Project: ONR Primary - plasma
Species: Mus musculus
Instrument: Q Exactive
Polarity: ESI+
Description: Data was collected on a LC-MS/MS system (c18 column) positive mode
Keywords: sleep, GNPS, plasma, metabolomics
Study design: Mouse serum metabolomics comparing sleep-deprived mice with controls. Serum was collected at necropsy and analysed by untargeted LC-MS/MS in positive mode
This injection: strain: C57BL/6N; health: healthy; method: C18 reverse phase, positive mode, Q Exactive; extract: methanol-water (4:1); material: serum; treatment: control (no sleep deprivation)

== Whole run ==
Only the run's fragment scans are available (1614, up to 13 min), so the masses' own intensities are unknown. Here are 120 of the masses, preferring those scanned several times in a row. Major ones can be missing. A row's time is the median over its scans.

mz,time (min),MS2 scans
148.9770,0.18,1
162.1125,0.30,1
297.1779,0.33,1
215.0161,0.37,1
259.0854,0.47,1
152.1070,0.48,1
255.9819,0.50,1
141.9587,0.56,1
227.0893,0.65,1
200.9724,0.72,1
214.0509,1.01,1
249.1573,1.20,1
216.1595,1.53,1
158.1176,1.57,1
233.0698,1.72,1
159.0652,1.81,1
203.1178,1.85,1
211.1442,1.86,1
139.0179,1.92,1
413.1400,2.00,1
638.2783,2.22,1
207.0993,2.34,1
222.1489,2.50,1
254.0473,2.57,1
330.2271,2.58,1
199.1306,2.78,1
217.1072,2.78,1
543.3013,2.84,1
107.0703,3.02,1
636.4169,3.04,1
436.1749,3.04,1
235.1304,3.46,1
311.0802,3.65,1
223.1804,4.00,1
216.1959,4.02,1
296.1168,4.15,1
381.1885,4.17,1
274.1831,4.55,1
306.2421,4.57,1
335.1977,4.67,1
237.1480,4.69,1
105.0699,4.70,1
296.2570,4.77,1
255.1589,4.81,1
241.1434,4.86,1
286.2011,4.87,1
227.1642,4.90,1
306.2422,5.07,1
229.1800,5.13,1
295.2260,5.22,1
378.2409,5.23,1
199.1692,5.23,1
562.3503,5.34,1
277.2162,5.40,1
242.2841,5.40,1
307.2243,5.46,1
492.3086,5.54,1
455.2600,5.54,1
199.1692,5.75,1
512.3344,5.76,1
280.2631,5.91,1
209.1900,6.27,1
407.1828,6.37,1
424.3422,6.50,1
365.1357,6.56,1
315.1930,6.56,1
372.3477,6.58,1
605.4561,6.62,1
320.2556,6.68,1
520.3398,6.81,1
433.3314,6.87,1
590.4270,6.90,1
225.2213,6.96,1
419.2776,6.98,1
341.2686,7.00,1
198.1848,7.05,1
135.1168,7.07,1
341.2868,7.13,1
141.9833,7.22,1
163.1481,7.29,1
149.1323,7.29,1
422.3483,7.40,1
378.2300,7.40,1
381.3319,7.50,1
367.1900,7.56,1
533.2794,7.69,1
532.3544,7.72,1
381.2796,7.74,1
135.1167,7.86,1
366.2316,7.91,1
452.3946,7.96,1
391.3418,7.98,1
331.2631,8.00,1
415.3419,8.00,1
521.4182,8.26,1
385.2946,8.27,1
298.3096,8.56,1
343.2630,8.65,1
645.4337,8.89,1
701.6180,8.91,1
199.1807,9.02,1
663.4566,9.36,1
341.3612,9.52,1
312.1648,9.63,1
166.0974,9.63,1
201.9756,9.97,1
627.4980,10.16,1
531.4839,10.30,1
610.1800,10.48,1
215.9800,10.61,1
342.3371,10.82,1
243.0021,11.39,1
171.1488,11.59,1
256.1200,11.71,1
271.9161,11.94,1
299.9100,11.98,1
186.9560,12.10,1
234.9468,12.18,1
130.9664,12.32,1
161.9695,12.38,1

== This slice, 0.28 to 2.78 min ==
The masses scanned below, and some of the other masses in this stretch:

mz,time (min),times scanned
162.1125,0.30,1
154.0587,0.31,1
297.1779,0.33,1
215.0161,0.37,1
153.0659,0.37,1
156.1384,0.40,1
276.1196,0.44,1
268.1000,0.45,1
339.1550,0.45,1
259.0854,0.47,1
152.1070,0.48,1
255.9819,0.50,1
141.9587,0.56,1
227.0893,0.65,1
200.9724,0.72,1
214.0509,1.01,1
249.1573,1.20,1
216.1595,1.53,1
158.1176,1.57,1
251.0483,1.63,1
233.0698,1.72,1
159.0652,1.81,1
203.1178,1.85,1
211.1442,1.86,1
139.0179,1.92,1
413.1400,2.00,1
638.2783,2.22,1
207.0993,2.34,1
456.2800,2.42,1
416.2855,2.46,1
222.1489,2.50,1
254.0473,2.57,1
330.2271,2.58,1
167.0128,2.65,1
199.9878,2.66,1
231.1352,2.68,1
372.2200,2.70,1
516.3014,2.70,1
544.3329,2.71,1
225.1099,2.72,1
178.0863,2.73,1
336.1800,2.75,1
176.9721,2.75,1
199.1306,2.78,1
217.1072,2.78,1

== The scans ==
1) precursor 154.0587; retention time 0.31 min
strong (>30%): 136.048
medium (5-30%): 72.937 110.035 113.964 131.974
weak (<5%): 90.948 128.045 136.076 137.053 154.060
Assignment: C4H9N3NaO2+; most likely C4H9N3O2 as [M+Na]+. No structure assigned. Class: Carboxylic acids and derivatives.
Ranked candidates for C4H9N3O2 [M+Na]+: Creatine, CN(CC(=O)O)C(=N)N: 23%; 2-carbamimidamidopropanoic acid, CC(NC(=N)N)C(=O)O: 10%; other: 67%

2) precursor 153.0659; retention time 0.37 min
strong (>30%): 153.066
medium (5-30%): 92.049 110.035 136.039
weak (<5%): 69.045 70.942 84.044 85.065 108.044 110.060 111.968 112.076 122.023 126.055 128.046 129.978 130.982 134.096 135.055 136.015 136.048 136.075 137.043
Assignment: Peaks explained: 136.039 C7H6NO2+, 108.044 C6H6NO+, 92.049 C6H6N+. C7H9N2O2+; most likely C7H8N2O2 as [M+H]+. No structure assigned.
Ranked candidates for C7H8N2O2 [M+H]+: N1-Methyl-2-pyridone-5-carboxamide, Cn1cc(C(N)=O)ccc1=O: 31%; N1-Methyl-4-pyridone-3-carboxamide, Cn1ccc(=O)c(C(N)=O)c1: 4%; 3-Amino-4-hydroxybenzamide, NC(=O)c1ccc(O)c(N)c1: 4%; other: 61%

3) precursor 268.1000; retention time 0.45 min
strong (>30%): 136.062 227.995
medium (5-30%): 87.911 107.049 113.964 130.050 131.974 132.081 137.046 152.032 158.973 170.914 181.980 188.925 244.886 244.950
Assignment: Small ions: 132.081 C9H10N+, 130.050 C5H8NO3+.

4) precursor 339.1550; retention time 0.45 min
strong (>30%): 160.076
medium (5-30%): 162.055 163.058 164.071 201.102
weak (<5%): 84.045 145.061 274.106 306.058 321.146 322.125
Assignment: Peaks explained: 321.146 C16H21N2O5+, 201.102 C12H13N2O+, 164.071 C9H10NO2+, 162.055 C9H8NO2+, 160.076 C10H10NO+. C16H23N2O6+; most likely C16H22N2O6 as [M+H]+. No structure assigned.
Ranked candidates for C16H22N2O6 [M+H]+: OCC1OC(NCCc2c[nH]c3ccc(O)cc23)C(O)C(O)C1O (in silico): 8%; O=CC(NCCc1c[nH]c2ccc(O)cc12)C(O)C(O)C(O)CO (in silico): 6%; Desoxyfructo-serotonin, O=C(CNCCc1c[nH]c2ccc(O)cc12)C(O)C(O)C(O)CO: 3%; other: 83%

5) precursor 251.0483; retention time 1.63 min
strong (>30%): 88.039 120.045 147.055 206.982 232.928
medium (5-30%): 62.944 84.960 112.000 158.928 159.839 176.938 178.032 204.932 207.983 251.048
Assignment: Fragment formulas: 147.055 C8H7N2O+, 88.039 C3H6NO2+. C11H11N2O3S+; most likely C11H10N2O3S as [M+H]+. No structure assigned.
Ranked candidates for C11H10N2O3S [M+H]+: O=C(O)C1CSC2(N1)C(=O)Nc1ccccc12: 11%; O=C(O)C1CSC2Nc3ccccc3C(=O)N21 (in silico): 7%; O=C(O)C1CSC(c2nc3ccccc3o2)N1 (in silico): 6%; other: 76%

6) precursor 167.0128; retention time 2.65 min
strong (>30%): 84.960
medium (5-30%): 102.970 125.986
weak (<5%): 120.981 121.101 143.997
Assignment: Likely inorganic or metal-containing ion.

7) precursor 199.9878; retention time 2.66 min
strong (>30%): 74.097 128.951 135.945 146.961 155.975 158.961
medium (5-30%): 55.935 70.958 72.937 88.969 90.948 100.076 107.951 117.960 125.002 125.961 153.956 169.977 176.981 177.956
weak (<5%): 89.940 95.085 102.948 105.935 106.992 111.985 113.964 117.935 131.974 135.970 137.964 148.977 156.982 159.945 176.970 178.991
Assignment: Likely inorganic or metal-containing ion.

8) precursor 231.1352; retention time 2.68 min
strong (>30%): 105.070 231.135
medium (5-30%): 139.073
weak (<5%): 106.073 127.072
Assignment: Tentatively 2-N-[(2-methylphenyl)methyl]-1,3,5-triazine-2,4,6-triamine, Cc1ccccc1CNc1nc(N)nc(N)n1 (C11H14N6, [M+H]+). Class: Benzene and substituted derivatives.
Ranked candidates for C11H14N6 [M+H]+: 2-N-[(2-methylphenyl)methyl]-1,3,5-triazine-2,4,6-triamine, Cc1ccccc1CNc1nc(N)nc(N)n1: 51%; 2-N-[(4-methylphenyl)methyl]-1,3,5-triazine-2,4,6-triamine, Cc1ccc(CNc2nc(N)nc(N)n2)cc1: 4%; other: 45%

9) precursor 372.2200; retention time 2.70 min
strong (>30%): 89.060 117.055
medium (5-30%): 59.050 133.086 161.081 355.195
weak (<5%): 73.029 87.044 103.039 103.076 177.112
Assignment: Fragment formulas: 355.195 C19H31O4S+, 161.081 C7H13O4+, 117.055 C5H9O3+, 59.050 C3H7O+. Level 4: C19H34NO4S+.

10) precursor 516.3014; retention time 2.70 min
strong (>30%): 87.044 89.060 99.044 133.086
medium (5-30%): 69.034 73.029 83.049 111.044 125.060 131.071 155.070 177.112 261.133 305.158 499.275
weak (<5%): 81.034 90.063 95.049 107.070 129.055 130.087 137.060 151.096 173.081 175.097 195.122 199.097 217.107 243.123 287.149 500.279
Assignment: Best ion formula, uncertain: C22H46NO12+.
Ranked candidates for C22H42O12 [M+NH4]+: OCCOCCOCCOCCOC1COC2C(OCCOCCOCCOCCO)COC12: 28%; O=C(CCCCC(=O)OCCOCCOCCOCCO)OCCOCCOCCOCCO: 6%; OCCOCCOCCOCCOCCOC1COC2C(OCCOCCOCCO)COC12 (in silico): 3%; other: 63%

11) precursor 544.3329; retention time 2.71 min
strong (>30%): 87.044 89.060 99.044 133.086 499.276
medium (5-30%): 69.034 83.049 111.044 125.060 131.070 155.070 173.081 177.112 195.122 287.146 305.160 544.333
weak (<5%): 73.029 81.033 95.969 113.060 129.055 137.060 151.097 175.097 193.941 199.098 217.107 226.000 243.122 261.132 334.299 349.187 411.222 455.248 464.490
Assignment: Best ion formula, uncertain: C24H50NO12+.

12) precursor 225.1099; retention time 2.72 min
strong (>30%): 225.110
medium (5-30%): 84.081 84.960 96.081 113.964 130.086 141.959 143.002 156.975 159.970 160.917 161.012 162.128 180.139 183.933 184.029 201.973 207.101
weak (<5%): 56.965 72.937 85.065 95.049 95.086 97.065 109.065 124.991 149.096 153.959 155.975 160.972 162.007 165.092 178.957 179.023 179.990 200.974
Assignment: Small ions: 130.086 C6H12NO2+, 97.065 C6H9O+, 96.081 C6H10N+, 85.065 C5H9O+, 84.081 C5H10N+. Possible markers: 84.081 (lysine or pipecolate immonium).

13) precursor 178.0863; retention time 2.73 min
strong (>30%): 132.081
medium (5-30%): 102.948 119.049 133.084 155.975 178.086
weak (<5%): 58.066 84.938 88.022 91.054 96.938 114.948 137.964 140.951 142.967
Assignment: Best ion formula, uncertain: C10H12NO2+. This spectrum alone may not be enough to confirm it.

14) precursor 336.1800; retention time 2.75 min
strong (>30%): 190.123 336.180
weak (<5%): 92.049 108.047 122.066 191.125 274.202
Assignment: Best ion formula, uncertain: C18H26NO5+.

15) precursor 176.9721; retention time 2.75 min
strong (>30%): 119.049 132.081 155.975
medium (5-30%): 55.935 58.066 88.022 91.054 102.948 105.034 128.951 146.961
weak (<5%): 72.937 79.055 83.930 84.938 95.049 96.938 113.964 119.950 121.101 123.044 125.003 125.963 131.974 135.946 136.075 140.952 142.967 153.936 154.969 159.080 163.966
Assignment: Likely inorganic or metal-containing ion. This scan alone may not settle the call.

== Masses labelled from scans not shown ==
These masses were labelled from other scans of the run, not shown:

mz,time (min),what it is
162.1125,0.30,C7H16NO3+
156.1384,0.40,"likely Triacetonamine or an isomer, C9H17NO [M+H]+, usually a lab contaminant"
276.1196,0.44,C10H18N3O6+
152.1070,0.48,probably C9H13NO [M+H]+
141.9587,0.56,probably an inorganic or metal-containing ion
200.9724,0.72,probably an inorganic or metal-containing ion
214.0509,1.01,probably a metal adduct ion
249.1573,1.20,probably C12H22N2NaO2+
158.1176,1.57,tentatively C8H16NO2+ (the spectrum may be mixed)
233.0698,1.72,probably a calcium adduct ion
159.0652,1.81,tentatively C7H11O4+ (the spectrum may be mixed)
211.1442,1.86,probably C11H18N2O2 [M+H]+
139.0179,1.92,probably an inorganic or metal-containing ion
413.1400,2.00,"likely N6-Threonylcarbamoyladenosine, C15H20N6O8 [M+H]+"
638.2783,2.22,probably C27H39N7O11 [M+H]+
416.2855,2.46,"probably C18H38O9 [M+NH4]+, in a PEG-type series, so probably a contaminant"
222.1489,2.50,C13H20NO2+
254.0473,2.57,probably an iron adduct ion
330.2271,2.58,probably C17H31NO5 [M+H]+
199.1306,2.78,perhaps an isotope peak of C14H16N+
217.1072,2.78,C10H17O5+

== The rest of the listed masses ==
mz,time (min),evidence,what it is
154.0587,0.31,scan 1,probably C4H9N3O2 [M+Na]+
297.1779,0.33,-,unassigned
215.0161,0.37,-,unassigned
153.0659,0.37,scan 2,probably C7H8N2O2 [M+H]+
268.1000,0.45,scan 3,unassigned
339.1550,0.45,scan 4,probably C16H22N2O6 [M+H]+
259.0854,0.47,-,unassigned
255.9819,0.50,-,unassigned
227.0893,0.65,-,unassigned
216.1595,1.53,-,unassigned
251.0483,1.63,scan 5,probably C11H10N2O3S [M+H]+
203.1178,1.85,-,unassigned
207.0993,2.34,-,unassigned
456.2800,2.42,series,"probably a PEG-type polymer or detergent, in a series 44.026 Da apart in neutral mass"
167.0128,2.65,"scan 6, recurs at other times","probably an inorganic or metal-containing ion (perhaps background, or a peak's tail)"
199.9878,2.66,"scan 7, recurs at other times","probably an inorganic or metal-containing ion (perhaps background, or a peak's tail)"
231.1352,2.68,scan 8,"tentatively 2-N-[(2-methylphenyl)methyl]-1,3,5-triazine-2,4,6-triamine, C11H14N6 [M+H]+"
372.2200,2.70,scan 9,C19H34NO4S+
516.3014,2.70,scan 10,tentatively C22H46NO12+
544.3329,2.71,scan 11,"tentatively C24H50NO12+, in a PEG-type series, so probably a contaminant"
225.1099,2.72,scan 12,unassigned
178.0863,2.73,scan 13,tentatively C10H12NO2+
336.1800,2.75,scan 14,tentatively C18H26NO5+
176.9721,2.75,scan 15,probably an inorganic or metal-containing ion